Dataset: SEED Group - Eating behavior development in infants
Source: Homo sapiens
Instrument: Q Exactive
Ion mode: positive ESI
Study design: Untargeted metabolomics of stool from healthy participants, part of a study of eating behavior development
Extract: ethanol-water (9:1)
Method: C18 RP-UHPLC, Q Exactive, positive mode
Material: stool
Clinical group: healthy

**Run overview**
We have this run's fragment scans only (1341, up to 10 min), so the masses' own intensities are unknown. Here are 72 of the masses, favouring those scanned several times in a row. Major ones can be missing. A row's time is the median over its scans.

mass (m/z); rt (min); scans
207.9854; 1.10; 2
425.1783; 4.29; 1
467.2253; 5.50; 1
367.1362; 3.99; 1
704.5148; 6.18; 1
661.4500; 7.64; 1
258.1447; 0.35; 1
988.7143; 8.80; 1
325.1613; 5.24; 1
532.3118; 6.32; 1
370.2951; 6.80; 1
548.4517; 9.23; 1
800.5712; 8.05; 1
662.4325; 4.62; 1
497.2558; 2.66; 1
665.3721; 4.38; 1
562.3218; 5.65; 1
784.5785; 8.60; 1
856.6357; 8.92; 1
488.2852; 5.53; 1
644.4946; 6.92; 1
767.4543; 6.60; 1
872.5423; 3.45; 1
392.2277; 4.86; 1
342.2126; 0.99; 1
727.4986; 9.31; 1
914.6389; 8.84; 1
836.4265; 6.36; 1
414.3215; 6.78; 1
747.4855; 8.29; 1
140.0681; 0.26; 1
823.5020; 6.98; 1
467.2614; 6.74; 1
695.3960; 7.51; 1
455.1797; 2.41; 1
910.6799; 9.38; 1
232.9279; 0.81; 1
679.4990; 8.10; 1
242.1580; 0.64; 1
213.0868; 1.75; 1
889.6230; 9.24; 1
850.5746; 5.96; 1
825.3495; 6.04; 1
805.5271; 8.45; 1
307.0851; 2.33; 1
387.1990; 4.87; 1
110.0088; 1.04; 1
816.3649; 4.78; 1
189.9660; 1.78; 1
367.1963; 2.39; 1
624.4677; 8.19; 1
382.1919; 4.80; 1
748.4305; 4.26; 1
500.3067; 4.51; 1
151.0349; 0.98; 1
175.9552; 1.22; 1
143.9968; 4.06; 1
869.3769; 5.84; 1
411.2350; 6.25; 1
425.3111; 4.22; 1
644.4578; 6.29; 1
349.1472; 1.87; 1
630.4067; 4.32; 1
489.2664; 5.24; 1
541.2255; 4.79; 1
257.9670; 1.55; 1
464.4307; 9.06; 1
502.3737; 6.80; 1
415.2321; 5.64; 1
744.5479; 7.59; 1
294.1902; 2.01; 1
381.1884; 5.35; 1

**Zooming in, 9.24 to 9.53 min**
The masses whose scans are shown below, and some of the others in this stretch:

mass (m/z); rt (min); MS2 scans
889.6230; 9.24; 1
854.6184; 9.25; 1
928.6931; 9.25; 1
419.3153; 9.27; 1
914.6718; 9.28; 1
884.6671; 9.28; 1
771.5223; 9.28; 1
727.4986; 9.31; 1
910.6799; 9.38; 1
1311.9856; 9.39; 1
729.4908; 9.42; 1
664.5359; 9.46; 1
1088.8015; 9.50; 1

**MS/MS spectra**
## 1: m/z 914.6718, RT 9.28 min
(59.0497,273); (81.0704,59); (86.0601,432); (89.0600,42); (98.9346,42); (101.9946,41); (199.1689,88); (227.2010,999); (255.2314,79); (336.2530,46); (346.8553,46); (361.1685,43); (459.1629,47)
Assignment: By mass alone: 86.0601 C4H8NO+, 81.0704 C6H9+, 59.0497 C3H7O+.

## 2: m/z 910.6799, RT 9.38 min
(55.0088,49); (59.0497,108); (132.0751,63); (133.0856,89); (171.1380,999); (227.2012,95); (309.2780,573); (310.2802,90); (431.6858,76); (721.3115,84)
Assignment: Tentative composition C48H96NO14+.
Possible structures for C48H92O14 [M+NH4]+ (probability):
- CCCCCCCCC=CCCCCCCCC(=O)OCCOCCOCCOCCOCCOCCOCCOCCOCCOCCOCCOC(=O)CCCCCCC (in silico): 0.12
- other: 0.88
Peaks:
- 59.0497: C3H7O+
- 171.1380: C10H19O2+
- 227.2012: C14H27O2+
- 309.2780: C20H37O2+

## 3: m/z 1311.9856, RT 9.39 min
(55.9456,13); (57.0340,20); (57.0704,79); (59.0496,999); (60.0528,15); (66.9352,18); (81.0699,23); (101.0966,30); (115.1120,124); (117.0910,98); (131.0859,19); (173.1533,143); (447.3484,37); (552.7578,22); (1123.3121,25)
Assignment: By mass alone: 115.1120 C7H15O+, 59.0496 C3H7O+, 57.0704 C4H9+.

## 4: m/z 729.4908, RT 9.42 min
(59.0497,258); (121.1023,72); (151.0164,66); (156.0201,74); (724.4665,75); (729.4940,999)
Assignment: Ion C38H74KO10+, likely [M+K]+ of C38H74O10; structure open. Another ion of the same compound would help confirm this.
Peaks:
- 59.0497: C3H7O+
- 151.0164: C6H8KO2+
- 729.4940: C38H74KO10+ precursor

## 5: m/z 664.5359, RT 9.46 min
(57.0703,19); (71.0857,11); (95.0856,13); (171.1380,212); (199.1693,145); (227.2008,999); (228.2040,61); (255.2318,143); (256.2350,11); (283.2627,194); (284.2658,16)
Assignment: Tentatively CCCCCCCCCCCCCCCC(=O)OCCOCCOCCOCCOCCOCCOC(=O)CCCCCCC or a related isomer (C36H70O9, [M+NH4]+). Likely class: Fatty Acyls.
Possible structures for C36H70O9 [M+NH4]+ (probability):
- CCCCCCCCCCCCCCCC(=O)OCCOCCOCCOCCOCCOCCOC(=O)CCCCCCC: 0.29
- CCCCCCCCCCCC(=O)OCCOCCOCCOCCOCCOCCOC(=O)CCCCCCCCCCC: 0.28
- CCCCCCCCCCCCCC(=O)OCCOCCOCCOCCOCCOCCOC(=O)CCCCCCCCC (in silico): 0.04
- other: 0.39
Peaks:
- 171.1380: C10H19O2+
- 199.1693: C12H23O2+
- 227.2008: C14H27O2+
- 255.2318: C16H31O2+
- 283.2627: C18H35O2+

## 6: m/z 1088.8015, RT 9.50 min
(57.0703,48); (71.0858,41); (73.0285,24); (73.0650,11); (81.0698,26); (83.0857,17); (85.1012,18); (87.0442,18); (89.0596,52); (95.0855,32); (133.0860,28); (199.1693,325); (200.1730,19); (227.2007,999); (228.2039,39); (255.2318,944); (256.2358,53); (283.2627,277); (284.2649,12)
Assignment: Tentative composition C56H114NO18+.
Possible structures for C56H110O18 [M+NH4]+ (probability):
- CCCCCCCCCCCCCC(=O)OCCOCCOCCOCCOCCOCCOCCOCCOCCOCCOCCOCCOCCOCCOCCOC(=O)CCCCCCCCCCC (in silico): 0.18
- other: 0.82
Peaks:
- 57.0703: C4H9+
- 71.0858: C5H11+
- 89.0596: C4H9O2+
- 199.1693: C12H23O2+
- 227.2007: C14H27O2+
- 255.2318: C16H31O2+
- 283.2627: C18H35O2+

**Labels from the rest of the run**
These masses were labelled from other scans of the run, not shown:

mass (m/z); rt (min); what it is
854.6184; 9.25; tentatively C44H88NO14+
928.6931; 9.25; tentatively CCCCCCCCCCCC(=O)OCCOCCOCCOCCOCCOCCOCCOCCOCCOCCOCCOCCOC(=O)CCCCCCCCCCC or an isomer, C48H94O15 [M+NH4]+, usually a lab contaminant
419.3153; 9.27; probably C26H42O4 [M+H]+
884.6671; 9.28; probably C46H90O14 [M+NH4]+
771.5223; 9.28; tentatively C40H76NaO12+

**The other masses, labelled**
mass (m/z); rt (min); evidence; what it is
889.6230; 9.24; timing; probably [M+Na]+ of the molecule that gives 884.6671 (C46H90O14)
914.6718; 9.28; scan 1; unlabelled
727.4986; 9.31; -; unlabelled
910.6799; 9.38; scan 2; tentatively C48H96NO14+
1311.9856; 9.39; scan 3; unlabelled
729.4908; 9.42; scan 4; probably C38H74O10 [M+K]+
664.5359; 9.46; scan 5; tentatively CCCCCCCCCCCCCCCC(=O)OCCOCCOCCOCCOCCOCCOC(=O)CCCCCCC or an isomer, C36H70O9 [M+NH4]+, usually a lab contaminant
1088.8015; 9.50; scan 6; tentatively C56H114NO18+

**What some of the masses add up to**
- At 9.28 min, 2 masses probably come from one molecule, C46H90O14: 884.6671 [M+NH4]+ and 889.6230 [M+Na]+.